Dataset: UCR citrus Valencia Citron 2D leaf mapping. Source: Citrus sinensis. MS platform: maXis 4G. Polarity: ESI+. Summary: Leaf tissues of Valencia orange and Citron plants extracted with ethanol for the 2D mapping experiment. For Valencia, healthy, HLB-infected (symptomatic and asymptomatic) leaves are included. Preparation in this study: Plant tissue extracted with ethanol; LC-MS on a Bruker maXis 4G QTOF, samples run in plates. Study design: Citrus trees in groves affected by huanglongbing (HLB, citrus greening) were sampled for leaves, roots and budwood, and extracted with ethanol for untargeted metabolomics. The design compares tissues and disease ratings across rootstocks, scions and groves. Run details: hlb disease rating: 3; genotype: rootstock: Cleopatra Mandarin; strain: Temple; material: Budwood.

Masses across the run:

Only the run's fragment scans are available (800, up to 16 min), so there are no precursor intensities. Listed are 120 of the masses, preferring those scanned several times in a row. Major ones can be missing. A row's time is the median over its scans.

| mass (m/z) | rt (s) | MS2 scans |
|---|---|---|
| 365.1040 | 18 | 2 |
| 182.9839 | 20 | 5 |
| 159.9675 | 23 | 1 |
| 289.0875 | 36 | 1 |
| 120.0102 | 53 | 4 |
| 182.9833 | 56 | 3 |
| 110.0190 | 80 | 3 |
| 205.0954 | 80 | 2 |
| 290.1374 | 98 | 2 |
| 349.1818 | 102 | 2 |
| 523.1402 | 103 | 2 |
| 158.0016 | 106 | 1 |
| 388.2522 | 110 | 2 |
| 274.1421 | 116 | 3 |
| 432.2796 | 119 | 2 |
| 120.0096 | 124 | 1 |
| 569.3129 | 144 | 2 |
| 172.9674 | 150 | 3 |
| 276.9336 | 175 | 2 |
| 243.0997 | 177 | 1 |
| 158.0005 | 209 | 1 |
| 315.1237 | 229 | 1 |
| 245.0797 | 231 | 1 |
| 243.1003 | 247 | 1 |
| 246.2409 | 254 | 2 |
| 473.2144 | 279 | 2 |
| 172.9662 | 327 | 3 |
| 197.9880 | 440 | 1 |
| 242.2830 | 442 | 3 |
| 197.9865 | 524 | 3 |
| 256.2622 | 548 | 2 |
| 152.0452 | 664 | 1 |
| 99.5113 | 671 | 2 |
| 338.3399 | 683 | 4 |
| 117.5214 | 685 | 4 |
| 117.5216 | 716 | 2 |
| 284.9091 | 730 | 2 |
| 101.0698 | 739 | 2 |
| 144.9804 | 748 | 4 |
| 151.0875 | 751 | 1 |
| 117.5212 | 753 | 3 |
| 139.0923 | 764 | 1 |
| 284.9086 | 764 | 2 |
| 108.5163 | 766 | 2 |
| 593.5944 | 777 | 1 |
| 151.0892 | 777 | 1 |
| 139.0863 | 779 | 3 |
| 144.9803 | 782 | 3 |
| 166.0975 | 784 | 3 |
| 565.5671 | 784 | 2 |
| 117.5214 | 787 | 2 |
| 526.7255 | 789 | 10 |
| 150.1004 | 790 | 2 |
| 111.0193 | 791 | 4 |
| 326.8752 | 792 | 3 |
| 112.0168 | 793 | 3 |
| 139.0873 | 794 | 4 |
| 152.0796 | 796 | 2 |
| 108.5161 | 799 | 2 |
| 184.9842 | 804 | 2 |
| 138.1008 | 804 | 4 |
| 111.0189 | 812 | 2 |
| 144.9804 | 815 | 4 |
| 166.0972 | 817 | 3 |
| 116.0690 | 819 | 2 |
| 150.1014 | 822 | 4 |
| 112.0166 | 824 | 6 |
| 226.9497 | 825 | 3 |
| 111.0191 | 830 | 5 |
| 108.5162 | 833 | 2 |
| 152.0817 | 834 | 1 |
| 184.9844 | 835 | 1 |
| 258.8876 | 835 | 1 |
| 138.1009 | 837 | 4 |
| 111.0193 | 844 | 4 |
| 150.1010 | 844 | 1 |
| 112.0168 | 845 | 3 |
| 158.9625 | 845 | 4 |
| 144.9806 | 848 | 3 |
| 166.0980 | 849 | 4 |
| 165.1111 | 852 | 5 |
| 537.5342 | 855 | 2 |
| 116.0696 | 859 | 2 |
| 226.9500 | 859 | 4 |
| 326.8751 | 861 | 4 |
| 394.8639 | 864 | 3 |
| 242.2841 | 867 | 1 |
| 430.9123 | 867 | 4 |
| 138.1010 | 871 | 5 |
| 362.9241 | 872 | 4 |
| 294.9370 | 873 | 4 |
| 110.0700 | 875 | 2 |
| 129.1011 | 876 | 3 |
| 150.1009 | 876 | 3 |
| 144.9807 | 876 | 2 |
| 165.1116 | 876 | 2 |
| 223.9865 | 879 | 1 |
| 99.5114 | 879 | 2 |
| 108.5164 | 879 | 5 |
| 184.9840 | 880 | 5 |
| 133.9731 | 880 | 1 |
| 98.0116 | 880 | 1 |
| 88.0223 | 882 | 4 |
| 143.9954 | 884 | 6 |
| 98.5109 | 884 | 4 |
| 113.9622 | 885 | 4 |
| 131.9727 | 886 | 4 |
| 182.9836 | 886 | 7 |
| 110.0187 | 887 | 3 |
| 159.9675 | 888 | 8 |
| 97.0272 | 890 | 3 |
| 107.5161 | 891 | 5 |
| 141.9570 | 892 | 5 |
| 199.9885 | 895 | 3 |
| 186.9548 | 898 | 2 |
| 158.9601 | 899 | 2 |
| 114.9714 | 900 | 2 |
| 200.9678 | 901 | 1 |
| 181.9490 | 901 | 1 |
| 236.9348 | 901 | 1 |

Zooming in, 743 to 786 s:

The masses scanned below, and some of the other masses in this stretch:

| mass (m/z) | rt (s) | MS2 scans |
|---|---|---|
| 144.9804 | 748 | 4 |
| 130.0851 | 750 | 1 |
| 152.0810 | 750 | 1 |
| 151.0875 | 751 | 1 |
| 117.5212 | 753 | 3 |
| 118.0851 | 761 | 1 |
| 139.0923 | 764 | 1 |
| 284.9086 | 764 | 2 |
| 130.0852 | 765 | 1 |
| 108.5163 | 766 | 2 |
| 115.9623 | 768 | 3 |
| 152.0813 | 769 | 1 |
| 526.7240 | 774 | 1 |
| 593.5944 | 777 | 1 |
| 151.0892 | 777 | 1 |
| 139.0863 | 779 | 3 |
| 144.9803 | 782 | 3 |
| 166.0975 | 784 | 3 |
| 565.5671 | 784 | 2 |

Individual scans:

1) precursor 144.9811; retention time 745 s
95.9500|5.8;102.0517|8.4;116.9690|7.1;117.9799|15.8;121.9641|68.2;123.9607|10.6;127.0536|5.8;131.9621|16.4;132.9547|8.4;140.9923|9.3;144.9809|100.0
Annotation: Likely inorganic or metal-containing ion. Confidence 0.80.

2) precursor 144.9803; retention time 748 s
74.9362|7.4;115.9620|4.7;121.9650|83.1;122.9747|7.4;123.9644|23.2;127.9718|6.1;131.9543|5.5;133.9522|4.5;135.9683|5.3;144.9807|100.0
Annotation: Ion formula probably C2H7ClO3P+. A better scan would help confirm this.

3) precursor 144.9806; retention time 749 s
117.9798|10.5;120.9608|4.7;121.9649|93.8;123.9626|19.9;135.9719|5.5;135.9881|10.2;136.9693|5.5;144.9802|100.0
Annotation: Ion formula probably C2H7ClO3P+. A better scan would help confirm this. Much of the strong signal is not assigned to this ion.

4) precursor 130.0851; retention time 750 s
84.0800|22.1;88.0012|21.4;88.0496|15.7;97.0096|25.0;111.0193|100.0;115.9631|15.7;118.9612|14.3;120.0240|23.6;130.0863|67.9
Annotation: Composition C6H12NO2+; not identified further. Much of the strong signal is not assigned to this ion.

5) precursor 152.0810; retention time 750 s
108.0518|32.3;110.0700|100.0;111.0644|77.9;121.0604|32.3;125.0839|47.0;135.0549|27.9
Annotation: Composition C7H10N3O+; not identified further. A better scan would help confirm this.

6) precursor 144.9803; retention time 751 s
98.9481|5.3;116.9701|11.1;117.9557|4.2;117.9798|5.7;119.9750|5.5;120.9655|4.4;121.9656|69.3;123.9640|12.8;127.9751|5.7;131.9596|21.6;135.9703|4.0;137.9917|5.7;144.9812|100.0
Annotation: Likely inorganic or metal-containing ion. Confidence 0.80.

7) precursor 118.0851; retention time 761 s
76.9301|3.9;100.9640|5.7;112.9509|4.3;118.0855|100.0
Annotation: Composition C5H12NO2+; not identified further. A better scan would help confirm this.

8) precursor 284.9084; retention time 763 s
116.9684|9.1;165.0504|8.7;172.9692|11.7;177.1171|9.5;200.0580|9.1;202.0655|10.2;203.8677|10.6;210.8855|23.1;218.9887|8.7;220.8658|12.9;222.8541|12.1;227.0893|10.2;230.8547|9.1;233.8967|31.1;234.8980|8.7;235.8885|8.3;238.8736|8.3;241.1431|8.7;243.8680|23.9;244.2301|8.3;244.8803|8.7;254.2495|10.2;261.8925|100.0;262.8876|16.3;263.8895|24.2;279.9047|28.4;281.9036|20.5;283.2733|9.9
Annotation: Likely inorganic or metal-containing ion. A better scan would help confirm this. Confidence 0.65.

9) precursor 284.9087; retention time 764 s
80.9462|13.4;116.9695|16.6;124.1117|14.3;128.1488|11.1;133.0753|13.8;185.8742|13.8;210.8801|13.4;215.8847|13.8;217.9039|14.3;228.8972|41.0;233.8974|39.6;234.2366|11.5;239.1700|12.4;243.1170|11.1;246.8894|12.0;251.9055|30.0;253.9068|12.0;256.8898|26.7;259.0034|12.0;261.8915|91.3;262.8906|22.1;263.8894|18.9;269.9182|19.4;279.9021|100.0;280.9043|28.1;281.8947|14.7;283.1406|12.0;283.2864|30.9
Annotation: Likely inorganic or metal-containing ion. A better scan would help confirm this. Confidence 0.61.

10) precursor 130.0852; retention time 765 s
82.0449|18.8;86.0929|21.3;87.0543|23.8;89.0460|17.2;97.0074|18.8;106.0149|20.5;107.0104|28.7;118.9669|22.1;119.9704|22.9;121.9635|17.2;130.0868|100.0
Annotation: Ion formula probably C6H12NO2+. A better scan would help confirm this.

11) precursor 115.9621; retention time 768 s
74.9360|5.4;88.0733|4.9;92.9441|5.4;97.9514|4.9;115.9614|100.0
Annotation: Likely inorganic or metal-containing ion. A better scan would help confirm this. Confidence 0.77.

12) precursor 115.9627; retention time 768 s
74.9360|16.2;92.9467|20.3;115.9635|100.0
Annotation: Likely inorganic or metal-containing ion. A better scan would help confirm this. Confidence 0.78.

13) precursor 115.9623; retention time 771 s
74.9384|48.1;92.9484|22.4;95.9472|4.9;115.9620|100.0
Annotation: Likely inorganic or metal-containing ion. A better scan would help confirm this. Confidence 0.75.

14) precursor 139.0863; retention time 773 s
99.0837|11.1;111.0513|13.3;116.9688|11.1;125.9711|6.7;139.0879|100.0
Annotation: Ion formula probably C7H11N2O+.

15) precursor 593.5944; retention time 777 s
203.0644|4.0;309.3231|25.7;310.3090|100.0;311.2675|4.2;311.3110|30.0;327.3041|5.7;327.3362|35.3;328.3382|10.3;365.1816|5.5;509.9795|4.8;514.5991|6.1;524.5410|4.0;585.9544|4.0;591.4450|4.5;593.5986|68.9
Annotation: [M+H]+ of C38H76N2O2; a weak lead is CCCCCCCCCCCCCCCCCC(=O)NCCNC(=O)CCCCCCCCCCCCCCCCC or something close to it. A better scan would help confirm this. Confidence 0.59.
Assigned peaks:
  310.3090 C20H40NO+
  311.2675 C18H35N2O2+
  327.3362 C20H43N2O+
  524.5410 C34H70NO2+ loss of C4H7N
  593.5986 precursor

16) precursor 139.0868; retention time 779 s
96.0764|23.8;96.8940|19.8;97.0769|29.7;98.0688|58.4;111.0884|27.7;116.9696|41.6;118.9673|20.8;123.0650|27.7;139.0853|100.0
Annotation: Ion formula probably C7H11N2O+. A better scan would help confirm this.

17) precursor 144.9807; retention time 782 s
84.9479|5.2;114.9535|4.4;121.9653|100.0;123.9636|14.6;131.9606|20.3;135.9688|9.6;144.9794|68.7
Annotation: Likely inorganic or metal-containing ion. Confidence 0.80.

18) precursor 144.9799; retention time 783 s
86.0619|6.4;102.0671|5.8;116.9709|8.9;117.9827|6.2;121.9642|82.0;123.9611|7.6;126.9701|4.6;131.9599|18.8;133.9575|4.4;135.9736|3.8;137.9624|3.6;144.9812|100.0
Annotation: Likely inorganic or metal-containing ion. Confidence 0.80.

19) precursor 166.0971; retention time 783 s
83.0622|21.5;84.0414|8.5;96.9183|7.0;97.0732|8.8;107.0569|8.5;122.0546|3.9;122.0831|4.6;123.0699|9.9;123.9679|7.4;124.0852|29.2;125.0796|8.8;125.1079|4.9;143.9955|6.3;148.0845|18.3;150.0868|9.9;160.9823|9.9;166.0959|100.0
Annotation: Composition C8H12N3O+; not identified further. A better scan would help confirm this.

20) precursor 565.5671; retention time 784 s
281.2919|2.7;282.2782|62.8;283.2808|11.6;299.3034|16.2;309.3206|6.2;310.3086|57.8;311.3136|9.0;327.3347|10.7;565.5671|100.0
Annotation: Likely N-[2-(hexadecanoylamino)ethyl]octadecanamide, CCCCCCCCCCCCCCCCCC(=O)NCCNC(=O)CCCCCCCCCCCCCCC or a close isomer (C36H72N2O2, [M+H]+). Confidence 0.72.
Assigned peaks:
  282.2782 C18H36NO+
  299.3034 C18H39N2O+
  310.3086 C20H40NO+
  327.3347 C20H43N2O+
  565.5671 precursor

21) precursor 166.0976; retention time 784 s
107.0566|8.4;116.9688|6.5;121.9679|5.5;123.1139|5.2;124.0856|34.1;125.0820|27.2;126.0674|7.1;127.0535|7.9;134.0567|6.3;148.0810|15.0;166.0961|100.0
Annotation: C8H12N3O+; most likely C8H11N3O as [M+H]+. No structure assigned. Confidence 0.89.
Assigned peaks:
  124.0856 C6H10N3+ loss of C2H2O
  126.0674 C5H8N3O+ loss of C3H4
  166.0961 precursor
Possible structures for C8H11N3O [M+H]+ (probability):
  0.35 N-(4,6-dimethylpyrimidin-2-yl)acetamide, CC(=O)Nc1nc(C)cc(C)n1
  0.05 N-(2,4-diaminophenyl)acetamide, CC(=O)Nc1ccc(N)cc1N
  0.60 not listed

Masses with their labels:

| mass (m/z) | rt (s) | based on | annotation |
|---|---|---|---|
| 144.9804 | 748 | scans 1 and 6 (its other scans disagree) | probably an inorganic or metal-containing ion |
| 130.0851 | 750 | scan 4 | probably C6H12NO2+ (the spectrum may be mixed) |
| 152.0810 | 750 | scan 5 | probably C7H10N3O+ |
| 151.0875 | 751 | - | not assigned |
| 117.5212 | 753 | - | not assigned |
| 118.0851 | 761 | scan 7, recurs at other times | probably C5H12NO2+ (perhaps background, or a peak's tail) |
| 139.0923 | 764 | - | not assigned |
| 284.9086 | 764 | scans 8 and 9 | probably an inorganic or metal-containing ion |
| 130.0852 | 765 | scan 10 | tentatively C6H12NO2+ |
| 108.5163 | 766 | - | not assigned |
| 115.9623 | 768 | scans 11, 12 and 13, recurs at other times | probably an inorganic or metal-containing ion (perhaps background, or a peak's tail) |
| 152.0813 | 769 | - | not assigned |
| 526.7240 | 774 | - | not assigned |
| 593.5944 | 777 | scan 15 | tentatively CCCCCCCCCCCCCCCCCC(=O)NCCNC(=O)CCCCCCCCCCCCCCCCC or an isomer, C38H76N2O2 [M+H]+, usually a lab contaminant |
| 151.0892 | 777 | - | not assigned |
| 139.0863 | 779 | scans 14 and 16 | tentatively C7H11N2O+ |
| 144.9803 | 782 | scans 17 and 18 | probably an inorganic or metal-containing ion |
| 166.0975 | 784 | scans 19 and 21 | probably C8H11N3O [M+H]+ |
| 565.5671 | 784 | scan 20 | likely N-[2-(hexadecanoylamino)ethyl]octadecanamide or an isomer, C36H72N2O2 [M+H]+, usually a lab contaminant |